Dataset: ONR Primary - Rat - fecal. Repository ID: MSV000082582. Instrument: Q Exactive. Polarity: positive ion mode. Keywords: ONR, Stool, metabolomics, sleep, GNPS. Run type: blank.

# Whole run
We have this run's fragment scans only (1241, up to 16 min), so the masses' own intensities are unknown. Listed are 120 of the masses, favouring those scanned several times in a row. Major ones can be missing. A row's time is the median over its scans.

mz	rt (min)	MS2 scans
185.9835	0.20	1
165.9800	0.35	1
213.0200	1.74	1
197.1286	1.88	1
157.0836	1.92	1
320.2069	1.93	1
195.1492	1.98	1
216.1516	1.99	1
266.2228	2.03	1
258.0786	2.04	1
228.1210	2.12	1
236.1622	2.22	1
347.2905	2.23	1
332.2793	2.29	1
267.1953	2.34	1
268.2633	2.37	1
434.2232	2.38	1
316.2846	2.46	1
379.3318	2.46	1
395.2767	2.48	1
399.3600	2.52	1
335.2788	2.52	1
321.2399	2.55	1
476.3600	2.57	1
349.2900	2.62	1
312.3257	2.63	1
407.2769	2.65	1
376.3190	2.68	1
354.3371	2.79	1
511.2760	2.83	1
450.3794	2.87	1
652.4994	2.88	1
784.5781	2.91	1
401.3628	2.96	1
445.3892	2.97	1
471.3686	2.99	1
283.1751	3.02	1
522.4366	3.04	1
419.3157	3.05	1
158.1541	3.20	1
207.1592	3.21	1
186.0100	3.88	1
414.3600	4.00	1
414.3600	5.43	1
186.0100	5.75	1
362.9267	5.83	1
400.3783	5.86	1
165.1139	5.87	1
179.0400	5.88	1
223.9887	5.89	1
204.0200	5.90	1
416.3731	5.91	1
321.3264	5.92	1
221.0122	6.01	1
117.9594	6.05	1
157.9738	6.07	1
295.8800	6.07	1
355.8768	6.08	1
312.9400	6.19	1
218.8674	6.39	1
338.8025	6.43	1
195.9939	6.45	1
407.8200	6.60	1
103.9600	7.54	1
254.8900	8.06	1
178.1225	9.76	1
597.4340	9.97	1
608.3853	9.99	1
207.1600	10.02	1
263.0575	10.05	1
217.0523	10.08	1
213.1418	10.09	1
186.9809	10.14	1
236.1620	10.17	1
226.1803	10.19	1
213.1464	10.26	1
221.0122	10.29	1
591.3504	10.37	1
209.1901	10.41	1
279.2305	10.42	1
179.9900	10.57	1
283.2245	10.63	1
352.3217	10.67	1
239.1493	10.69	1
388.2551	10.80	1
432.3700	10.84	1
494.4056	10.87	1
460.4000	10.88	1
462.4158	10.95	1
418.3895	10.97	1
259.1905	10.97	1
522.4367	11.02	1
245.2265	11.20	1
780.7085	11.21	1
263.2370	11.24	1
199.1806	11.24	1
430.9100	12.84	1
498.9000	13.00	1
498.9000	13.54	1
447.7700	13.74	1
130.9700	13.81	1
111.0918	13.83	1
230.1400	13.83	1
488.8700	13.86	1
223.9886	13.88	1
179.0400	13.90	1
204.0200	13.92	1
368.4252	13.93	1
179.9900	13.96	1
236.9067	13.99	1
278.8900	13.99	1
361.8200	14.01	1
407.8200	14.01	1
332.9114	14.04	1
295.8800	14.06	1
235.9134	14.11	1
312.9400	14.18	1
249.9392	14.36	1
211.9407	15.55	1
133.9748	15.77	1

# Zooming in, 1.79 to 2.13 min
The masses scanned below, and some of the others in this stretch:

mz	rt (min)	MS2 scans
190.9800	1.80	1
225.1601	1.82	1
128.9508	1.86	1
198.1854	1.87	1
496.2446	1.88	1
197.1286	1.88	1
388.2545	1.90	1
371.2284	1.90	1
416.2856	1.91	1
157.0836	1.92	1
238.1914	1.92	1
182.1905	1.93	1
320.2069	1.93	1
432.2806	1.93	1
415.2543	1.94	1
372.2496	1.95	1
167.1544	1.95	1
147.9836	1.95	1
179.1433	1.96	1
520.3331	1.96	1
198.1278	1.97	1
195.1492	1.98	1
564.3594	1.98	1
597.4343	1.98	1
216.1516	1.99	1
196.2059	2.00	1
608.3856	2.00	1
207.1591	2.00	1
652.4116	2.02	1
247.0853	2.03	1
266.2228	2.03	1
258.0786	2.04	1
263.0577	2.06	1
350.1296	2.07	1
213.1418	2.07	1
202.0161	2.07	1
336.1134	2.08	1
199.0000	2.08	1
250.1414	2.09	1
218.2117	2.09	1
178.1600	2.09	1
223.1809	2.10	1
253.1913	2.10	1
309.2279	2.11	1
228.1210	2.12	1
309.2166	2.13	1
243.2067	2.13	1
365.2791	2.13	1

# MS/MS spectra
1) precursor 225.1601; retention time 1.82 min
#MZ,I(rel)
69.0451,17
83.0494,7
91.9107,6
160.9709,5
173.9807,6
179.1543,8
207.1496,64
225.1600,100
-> Ion C12H21N2O2+, likely [M+H]+ of C12H20N2O2; structure open.
Peak assignments:
m/z 69.0451 C3H5N2+
m/z 83.0494 C5H7O+
m/z 179.1543 C11H19N2+ (loss of CH2O2)
m/z 207.1496 C12H19N2O+ (loss of H2O)
m/z 225.1600 C12H21N2O2+ (precursor)

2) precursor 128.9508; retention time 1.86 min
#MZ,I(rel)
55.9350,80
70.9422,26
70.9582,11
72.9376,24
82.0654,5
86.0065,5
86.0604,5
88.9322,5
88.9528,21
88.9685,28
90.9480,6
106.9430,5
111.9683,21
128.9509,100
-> Likely inorganic or metal-containing ion.

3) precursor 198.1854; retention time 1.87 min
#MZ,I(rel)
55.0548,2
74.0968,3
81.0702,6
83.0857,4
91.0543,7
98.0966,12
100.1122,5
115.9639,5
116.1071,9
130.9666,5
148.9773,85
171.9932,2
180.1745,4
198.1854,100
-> Ion formula probably C12H24NO+. The call may need more than this one scan.

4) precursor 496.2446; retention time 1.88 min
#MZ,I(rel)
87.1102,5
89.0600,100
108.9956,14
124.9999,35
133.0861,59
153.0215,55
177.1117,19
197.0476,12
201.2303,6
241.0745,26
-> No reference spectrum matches. Tentative formulas, best first: C22H39N3NaO6S+ 0.17. Fragments with one fitting formula: 133.0861 C6H13O3+, 89.0600 C4H9O2+. Possible markers: 133.0861 (polyethylene glycol unit), 89.0600 (polyethylene glycol unit).

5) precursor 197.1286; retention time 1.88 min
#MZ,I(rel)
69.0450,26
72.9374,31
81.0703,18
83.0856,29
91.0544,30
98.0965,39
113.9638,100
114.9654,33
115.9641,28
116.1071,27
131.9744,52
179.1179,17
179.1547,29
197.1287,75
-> Ion formula probably C10H17N2O2+.

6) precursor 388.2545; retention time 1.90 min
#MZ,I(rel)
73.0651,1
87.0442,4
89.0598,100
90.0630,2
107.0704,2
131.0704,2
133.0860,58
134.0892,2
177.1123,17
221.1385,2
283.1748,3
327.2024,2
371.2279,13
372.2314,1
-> [M+NH4]+ of C16H34O9; best candidate, uncertain: Octaethylene glycol, OCCOCCOCCOCCOCCOCCOCCOCCO. Likely class: Organooxygen compounds.
Peak assignments:
m/z 87.0442 C4H7O2+
m/z 89.0598 C4H9O2+
m/z 133.0860 C6H13O3+
m/z 177.1123 C8H17O4+
m/z 371.2279 C16H35O9+ (loss of NH3)
Candidates for C16H34O9 [M+NH4]+, with the chance of each:
Octaethylene glycol, OCCOCCOCCOCCOCCOCCOCCOCCO (50%)
none of these (50%)

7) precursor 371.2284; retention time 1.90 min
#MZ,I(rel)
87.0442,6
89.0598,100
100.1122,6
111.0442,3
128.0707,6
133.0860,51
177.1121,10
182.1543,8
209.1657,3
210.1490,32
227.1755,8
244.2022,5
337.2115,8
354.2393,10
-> Comes out with scan 6, and the two masses fit one molecule, C16H34O9, as [M+NH4]+ there and [M+H]+ here. Likely Octaethylene glycol, OCCOCCOCCOCCOCCOCCOCCOCCO or a close isomer (C16H34O9, [M+H]+).
Peak assignments:
m/z 87.0442 C4H7O2+
m/z 89.0598 C4H9O2+
m/z 133.0860 C6H13O3+
m/z 177.1121 C8H17O4+
Candidates for C16H34O9 [M+H]+, with the chance of each:
Octaethylene glycol, OCCOCCOCCOCCOCCOCCOCCOCCO (19%)
none of these (81%)

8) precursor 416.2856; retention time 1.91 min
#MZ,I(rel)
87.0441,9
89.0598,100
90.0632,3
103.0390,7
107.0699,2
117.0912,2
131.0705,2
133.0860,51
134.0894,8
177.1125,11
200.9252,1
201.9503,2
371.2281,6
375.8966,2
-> Ion C18H42NO9+, likely [M+NH4]+ of C18H38O9; structure open.
Peak assignments:
m/z 87.0441 C4H7O2+
m/z 89.0598 C4H9O2+
m/z 103.0390 C4H7O3+
m/z 133.0860 C6H13O3+
m/z 177.1125 C8H17O4+
m/z 371.2281 C16H35O9+ (loss of C2H7N)
Candidates for C18H38O9 [M+NH4]+, with the chance of each:
3,6,9,12,15,18,21,24-octaoxahexacosan-1-ol, CCOCCOCCOCCOCCOCCOCCOCCOCCO (41%)
none of these (59%)

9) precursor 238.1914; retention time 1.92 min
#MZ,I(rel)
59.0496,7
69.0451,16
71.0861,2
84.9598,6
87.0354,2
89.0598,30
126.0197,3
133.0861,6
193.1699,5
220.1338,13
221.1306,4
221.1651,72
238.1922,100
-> Ion formula probably C13H24N3O+.
Peak assignments:
m/z 59.0496 C3H7O+
m/z 69.0451 C3H5N2+
m/z 193.1699 C12H21N2+ (loss of CH3NO)
m/z 221.1651 C13H21N2O+ (loss of NH3)
m/z 238.1922 C13H24N3O+ (precursor)

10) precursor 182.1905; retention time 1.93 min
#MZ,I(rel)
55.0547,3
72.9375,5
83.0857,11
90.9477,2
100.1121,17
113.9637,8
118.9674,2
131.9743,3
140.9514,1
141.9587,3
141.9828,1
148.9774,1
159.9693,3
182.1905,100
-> Ion formula C12H24N+; adduct and structure open. Likely class: Organonitrogen compounds.
Peak assignments:
m/z 55.0547 C4H7+
m/z 83.0857 C6H11+ (loss of C6H13N)
m/z 100.1121 C6H14N+ (loss of C6H10)
m/z 182.1905 C12H24N+ (precursor)

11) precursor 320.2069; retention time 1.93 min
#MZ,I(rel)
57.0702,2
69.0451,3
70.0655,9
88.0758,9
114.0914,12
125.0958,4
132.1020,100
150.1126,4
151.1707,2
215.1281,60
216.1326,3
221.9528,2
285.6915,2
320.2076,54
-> Ion C15H30NO6+, likely [M+H]+ of C15H29NO6; structure open.
Peak assignments:
m/z 70.0655 C4H8N+
m/z 88.0758 C4H10NO+
m/z 114.0914 C6H12NO+
m/z 132.1020 C6H14NO2+
m/z 215.1281 C11H19O4+
m/z 320.2076 C15H30NO6+ (precursor)
Candidates for C15H29NO6 [M+H]+, with the chance of each:
O=C(O)CCCCCCCC(=O)OCCN(CCO)CCO (in silico) (13%)
none of these (87%)

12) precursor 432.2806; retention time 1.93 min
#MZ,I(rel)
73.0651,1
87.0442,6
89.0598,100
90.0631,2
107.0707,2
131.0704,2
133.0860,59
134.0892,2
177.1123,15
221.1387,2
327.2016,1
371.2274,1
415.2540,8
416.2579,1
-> [M+NH4]+ of C18H38O10: Nonaethylene glycol, OCCOCCOCCOCCOCCOCCOCCOCCOCCO, or an isomer much like it. Likely class: Organooxygen compounds.
Peak assignments:
m/z 87.0442 C4H7O2+
m/z 89.0598 C4H9O2+
m/z 133.0860 C6H13O3+
m/z 177.1123 C8H17O4+
m/z 415.2540 C18H39O10+ (loss of NH3)
Candidates for C18H38O10 [M+NH4]+, with the chance of each:
Nonaethylene glycol, OCCOCCOCCOCCOCCOCCOCCOCCOCCO (44%)
none of these (56%)

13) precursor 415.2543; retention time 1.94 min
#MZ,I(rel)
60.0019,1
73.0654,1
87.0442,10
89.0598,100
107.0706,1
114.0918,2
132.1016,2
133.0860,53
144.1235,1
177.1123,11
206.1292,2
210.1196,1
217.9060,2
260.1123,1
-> Appears at about the same time as scan 12, and together they fit one molecule, C18H38O10, as [M+NH4]+ there and [M+H]+ here. [M+H]+ of C18H38O10: Nonaethylene glycol, OCCOCCOCCOCCOCCOCCOCCOCCOCCO, or an isomer much like it. Likely class: Organooxygen compounds.
Peak assignments:
m/z 87.0442 C4H7O2+
m/z 89.0598 C4H9O2+
m/z 133.0860 C6H13O3+
m/z 177.1123 C8H17O4+
Candidates for C18H38O10 [M+H]+, with the chance of each:
Nonaethylene glycol, OCCOCCOCCOCCOCCOCCOCCOCCOCCO (46%)
none of these (54%)

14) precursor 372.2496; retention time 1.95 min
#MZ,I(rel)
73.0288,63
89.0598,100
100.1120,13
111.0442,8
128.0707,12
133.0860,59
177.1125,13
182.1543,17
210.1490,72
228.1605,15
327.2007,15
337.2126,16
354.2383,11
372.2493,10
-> Ion C18H34N3O5+, likely [M+H]+ of C18H33N3O5; structure open. Likely class: Fatty Acyls.
Peak assignments:
m/z 73.0288 C3H5O2+
m/z 100.1120 C6H14N+
m/z 111.0442 C6H7O2+
m/z 128.0707 C6H10NO2+
m/z 182.1543 C11H20NO+
m/z 210.1490 C12H20NO2+
m/z 228.1605 C12H22NO3+
m/z 337.2126 C18H29N2O4+ (loss of H2O + NH3)
m/z 354.2383 C18H32N3O4+ (loss of H2O)
m/z 372.2493 C18H34N3O5+ (precursor)
Candidates for C18H33N3O5 [M+H]+, with the chance of each:
NC(=O)CCCCC(=O)NCCCCCCNC(=O)CCCCC(=O)O (in silico) (12%)
none of these (88%)

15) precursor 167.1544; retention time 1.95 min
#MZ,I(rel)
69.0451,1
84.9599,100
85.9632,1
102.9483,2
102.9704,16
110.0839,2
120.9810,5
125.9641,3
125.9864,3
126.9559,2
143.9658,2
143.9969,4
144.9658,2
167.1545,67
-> Ion formula probably C10H19N2+. Another ion of the same compound would help confirm this. Some main peaks are unassigned, so the spectrum may be mixed.

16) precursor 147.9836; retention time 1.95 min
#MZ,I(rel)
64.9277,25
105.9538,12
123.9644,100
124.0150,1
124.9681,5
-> Likely inorganic or metal-containing ion.

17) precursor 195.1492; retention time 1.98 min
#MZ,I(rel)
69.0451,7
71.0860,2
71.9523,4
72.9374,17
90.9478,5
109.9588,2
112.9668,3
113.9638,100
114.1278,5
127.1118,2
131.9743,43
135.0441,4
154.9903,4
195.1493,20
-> Ion formula probably C11H19N2O+. Some main peaks are unassigned, so the spectrum may be mixed.

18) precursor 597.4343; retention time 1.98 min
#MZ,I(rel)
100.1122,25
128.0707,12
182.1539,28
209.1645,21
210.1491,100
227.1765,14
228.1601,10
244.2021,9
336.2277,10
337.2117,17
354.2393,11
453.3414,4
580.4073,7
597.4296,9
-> Ion C30H57N6O6+, likely [M+H]+ of C30H56N6O6; structure open.
Peak assignments:
m/z 100.1122 C6H14N+
m/z 128.0707 C6H10NO2+
m/z 182.1539 C11H20NO+
m/z 209.1645 C12H21N2O+
m/z 210.1491 C12H20NO2+
m/z 227.1765 C12H23N2O2+
m/z 228.1601 C12H22NO3+
m/z 244.2021 C12H26N3O2+
m/z 336.2277 C18H30N3O3+
m/z 337.2117 C18H29N2O4+
m/z 354.2393 C18H32N3O4+
m/z 453.3414 C19H45N6O6+
m/z 580.4073 C30H54N5O6+ (loss of NH3)
m/z 597.4296 C30H57N6O6+ (precursor)
Candidates for C30H56N6O6 [M+H]+, with the chance of each:
NC(=O)CCCCC(=O)NCCCCCCNC(=O)CCCCC(=O)NCCCCCCNC(=O)CCCCC(N)=O (in silico) (14%)
none of these (86%)

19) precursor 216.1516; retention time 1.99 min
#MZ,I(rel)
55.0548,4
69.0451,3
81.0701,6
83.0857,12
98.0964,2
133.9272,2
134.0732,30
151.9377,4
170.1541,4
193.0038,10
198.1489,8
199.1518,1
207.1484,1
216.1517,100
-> Ion C12H23ClN+, likely [M+H]+ of C12H22ClN; structure open. The call may need more than this one scan.
Peak assignments:
m/z 55.0548 C4H7+
m/z 81.0701 C6H9+
m/z 83.0857 C6H11+
m/z 98.0964 C6H12N+
m/z 134.0732 C6H13ClN+ (loss of C6H10)
m/z 216.1517 C12H23ClN+ (precursor)
Candidates for C12H22ClN [M+H]+, with the chance of each:
2-chloro-N-cyclohexylcyclohexan-1-amine, ClC1CCCCC1NC1CCCCC1 (26%)
4-chloro-N-cyclohexylcyclohexan-1-amine, ClC1CCC(NC2CCCCC2)CC1 (4%)
N-[(3-chlorocyclopentyl)methyl]cyclohexanamine, ClC1CCC(CNC2CCCCC2)C1 (4%)
N-[(2-chlorocyclopentyl)methyl]cyclohexanamine, ClC1CCCC1CNC1CCCCC1 (3%)
none of these (63%)

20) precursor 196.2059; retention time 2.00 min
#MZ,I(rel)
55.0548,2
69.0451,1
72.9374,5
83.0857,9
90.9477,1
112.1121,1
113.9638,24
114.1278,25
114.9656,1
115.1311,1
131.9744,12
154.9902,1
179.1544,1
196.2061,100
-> Likely N,N-Dicyclohexylmethylamine, CN(C1CCCCC1)C1CCCCC1 (C13H25N, [M+H]+).

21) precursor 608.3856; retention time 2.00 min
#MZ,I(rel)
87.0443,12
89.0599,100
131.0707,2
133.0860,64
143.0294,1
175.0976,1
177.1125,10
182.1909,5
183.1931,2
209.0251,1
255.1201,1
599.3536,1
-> [M+NH4]+ of C26H54O14; best candidate, uncertain: HO-PEG13-OH, OCCOCCOCCOCCOCCOCCOCCOCCOCCOCCOCCOCCOCCO. Likely class: Organooxygen compounds.
Peak assignments:
m/z 87.0443 C4H7O2+
m/z 89.0599 C4H9O2+
m/z 133.0860 C6H13O3+
m/z 177.1125 C8H17O4+
m/z 182.1909 C12H24N+
Candidates for C26H54O14 [M+NH4]+, with the chance of each:
HO-PEG13-OH, OCCOCCOCCOCCOCCOCCOCCOCCOCCOCCOCCOCCOCCO (65%)
none of these (35%)

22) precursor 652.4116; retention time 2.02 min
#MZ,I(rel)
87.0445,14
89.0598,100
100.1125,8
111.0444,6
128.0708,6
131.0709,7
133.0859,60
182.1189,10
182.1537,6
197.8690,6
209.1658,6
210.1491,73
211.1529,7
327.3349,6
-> Ion formula probably C28H62NO15+. Likely class: Organooxygen compounds.
Peak assignments:
m/z 87.0445 C4H7O2+
m/z 89.0598 C4H9O2+
m/z 111.0444 C6H7O2+
m/z 131.0709 C6H11O3+
m/z 133.0859 C6H13O3+
m/z 182.1537 C11H20NO+
m/z 210.1491 C12H20NO2+

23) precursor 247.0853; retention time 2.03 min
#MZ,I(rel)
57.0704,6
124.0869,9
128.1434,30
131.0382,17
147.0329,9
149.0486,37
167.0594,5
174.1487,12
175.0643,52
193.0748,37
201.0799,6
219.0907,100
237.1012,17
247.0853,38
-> Reads as calcium adduct ion (CaC9H19O5+).

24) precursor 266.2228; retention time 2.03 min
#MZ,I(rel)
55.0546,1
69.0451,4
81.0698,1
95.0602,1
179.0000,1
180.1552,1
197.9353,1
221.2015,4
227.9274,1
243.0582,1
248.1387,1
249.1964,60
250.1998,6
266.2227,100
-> Ion formula C15H28N3O+; adduct and structure open.
Peak assignments:
m/z 69.0451 C3H5N2+
m/z 221.2015 C14H25N2+ (loss of CH3NO)
m/z 249.1964 C15H25N2O+ (loss of NH3)
m/z 266.2227 C15H28N3O+ (precursor)

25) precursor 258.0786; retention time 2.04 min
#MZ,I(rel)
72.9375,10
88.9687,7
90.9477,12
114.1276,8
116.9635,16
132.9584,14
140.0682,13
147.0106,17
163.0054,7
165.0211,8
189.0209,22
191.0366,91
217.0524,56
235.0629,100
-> Reads as iron adduct ion (FeC10H20NO3+).

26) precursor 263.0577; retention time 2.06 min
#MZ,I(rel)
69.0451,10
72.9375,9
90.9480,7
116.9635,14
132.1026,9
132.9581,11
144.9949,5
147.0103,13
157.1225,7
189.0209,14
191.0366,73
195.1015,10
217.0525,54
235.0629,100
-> Reads as iron adduct ion (FeC9H19O5+).

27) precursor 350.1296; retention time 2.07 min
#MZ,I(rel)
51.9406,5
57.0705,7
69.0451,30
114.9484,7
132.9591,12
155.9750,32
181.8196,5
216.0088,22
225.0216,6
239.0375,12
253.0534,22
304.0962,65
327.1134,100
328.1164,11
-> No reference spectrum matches. No formula scored well. Fragments with one fitting formula: 69.0451 C3H5N2+, 57.0705 C4H9+.

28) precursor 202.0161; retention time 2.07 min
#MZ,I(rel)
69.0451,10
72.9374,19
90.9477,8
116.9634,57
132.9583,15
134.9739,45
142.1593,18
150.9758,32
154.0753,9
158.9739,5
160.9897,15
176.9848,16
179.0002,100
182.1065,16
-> Likely inorganic or metal-containing ion.

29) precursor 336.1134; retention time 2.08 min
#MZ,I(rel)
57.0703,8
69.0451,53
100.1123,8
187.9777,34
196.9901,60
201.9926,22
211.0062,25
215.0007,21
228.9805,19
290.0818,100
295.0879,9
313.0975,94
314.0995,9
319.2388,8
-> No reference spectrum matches. No formula scored well. Fragments with one fitting formula: 100.1123 C6H14N+, 69.0451 C3H5N2+, 57.0703 C4H9+.

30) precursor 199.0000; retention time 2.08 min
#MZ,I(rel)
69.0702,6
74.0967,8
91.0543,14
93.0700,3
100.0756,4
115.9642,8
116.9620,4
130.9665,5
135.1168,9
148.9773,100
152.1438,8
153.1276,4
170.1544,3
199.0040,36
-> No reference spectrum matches. No formula scored well.

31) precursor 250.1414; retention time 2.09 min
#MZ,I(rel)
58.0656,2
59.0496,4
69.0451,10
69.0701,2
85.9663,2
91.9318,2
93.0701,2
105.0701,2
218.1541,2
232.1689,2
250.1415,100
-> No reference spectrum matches. No formula scored well. Fragments with one fitting formula: 93.0701 C7H9+, 69.0701 C5H9+, 69.0451 C3H5N2+, 59.0496 C3H7O+, 58.0656 C3H8N+.

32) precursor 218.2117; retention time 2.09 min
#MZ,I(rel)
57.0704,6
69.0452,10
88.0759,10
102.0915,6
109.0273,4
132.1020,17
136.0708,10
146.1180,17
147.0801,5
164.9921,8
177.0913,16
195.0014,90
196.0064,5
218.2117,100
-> Ion formula probably C12H28NO2+.

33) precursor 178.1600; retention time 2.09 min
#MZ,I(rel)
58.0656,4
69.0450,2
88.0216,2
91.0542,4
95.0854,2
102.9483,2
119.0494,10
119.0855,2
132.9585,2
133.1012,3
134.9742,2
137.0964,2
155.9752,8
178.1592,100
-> Ion formula probably C12H20N+. The call may need more than this one scan.

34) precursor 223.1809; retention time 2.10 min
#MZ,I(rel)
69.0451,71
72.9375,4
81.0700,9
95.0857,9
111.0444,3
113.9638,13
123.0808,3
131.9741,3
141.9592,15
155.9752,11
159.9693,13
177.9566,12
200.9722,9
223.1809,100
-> Ion formula probably C13H23N2O+.
Peak assignments:
m/z 69.0451 C3H5N2+
m/z 81.0700 C6H9+
m/z 95.0857 C7H11+
m/z 123.0808 C8H11O+
m/z 223.1809 C13H23N2O+ (precursor)

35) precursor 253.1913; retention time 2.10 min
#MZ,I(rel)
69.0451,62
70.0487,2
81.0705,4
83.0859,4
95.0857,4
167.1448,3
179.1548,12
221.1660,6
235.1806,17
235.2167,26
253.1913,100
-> Likely 11-imidazol-1-ylundecanoic acid, O=C(O)CCCCCCCCCCn1ccnc1 or a close isomer (C14H24N2O2, [M+H]+). Likely class: Fatty Acyls.
Peak assignments:
m/z 69.0451 C3H5N2+
m/z 81.0705 C6H9+
m/z 83.0859 C6H11+
m/z 95.0857 C7H11+
m/z 179.1548 C11H19N2+ (loss of C3H6O2)
m/z 221.1660 C13H21N2O+ (loss of CH4O)
m/z 235.1806 C14H23N2O+ (loss of H2O)
m/z 253.1913 C14H25N2O2+ (precursor)

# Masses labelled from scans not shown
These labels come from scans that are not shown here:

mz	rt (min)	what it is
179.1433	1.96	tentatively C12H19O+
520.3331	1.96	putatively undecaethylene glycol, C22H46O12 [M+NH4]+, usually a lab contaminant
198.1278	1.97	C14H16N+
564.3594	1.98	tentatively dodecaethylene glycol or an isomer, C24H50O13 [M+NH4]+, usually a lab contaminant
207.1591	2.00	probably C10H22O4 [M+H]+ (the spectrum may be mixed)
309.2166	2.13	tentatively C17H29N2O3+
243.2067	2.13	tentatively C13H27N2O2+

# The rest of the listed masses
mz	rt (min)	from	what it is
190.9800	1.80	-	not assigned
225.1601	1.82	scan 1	probably C12H20N2O2 [M+H]+
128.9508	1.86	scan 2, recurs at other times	probably an inorganic or metal-containing ion (perhaps background, or a peak's tail)
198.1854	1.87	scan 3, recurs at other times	tentatively C12H24NO+ (perhaps background, or a peak's tail)
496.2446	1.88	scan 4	not assigned
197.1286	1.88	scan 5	tentatively C10H17N2O2+
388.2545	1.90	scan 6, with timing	probably [M+NH4]+ of the molecule that gives 371.2284 (likely Octaethylene glycol or an isomer), usually a lab contaminant
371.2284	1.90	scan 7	likely Octaethylene glycol or an isomer, C16H34O9 [M+H]+, usually a lab contaminant
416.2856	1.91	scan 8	probably C18H38O9 [M+NH4]+
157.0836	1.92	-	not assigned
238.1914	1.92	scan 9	tentatively C13H24N3O+
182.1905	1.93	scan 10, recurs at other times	C12H24N+ (perhaps background, or a peak's tail)
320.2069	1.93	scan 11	probably C15H29NO6 [M+H]+
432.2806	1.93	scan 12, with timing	probably [M+NH4]+ of the molecule that gives 415.2543 (Nonaethylene glycol or an isomer), usually a lab contaminant
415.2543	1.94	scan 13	Nonaethylene glycol or an isomer, C18H38O10 [M+H]+, usually a lab contaminant
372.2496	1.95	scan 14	probably C18H33N3O5 [M+H]+
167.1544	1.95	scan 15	tentatively C10H19N2+ (the spectrum may be mixed)
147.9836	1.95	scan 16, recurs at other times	probably an inorganic or metal-containing ion (perhaps background, or a peak's tail)
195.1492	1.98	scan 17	tentatively C11H19N2O+ (the spectrum may be mixed)
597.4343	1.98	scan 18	probably C30H56N6O6 [M+H]+
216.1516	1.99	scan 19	probably C12H22ClN [M+H]+
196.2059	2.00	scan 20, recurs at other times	likely N,N-Dicyclohexylmethylamine, C13H25N [M+H]+, usually a lab contaminant (perhaps background, or a peak's tail)
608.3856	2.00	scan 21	tentatively HO-PEG13-OH, C26H54O14 [M+NH4]+, usually a lab contaminant
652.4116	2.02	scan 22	tentatively C28H62NO15+
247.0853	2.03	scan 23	probably a calcium adduct ion
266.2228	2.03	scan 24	C15H28N3O+
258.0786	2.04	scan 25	probably an iron adduct ion
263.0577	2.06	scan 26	probably an iron adduct ion
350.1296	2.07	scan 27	not assigned
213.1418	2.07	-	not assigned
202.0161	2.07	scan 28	probably an inorganic or metal-containing ion
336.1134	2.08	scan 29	not assigned
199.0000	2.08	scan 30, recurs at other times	not assigned (perhaps background, or a peak's tail)
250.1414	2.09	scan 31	not assigned
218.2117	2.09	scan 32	tentatively C12H28NO2+
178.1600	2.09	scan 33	tentatively C12H20N+
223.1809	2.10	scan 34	tentatively C13H23N2O+
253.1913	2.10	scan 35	likely 11-imidazol-1-ylundecanoic acid or an isomer, C14H24N2O2 [M+H]+
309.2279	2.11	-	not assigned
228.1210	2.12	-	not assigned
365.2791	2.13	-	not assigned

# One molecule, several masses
- At 1.90 min, 2 masses probably come from one molecule, likely Octaethylene glycol or an isomer (C16H34O9), usually a lab contaminant: 371.2284 [M+H]+ and 388.2545 [M+NH4]+.
- At 1.94 min, 2 masses probably come from one molecule, Nonaethylene glycol or an isomer (C18H38O10), usually a lab contaminant: 415.2543 [M+H]+ and 432.2806 [M+NH4]+.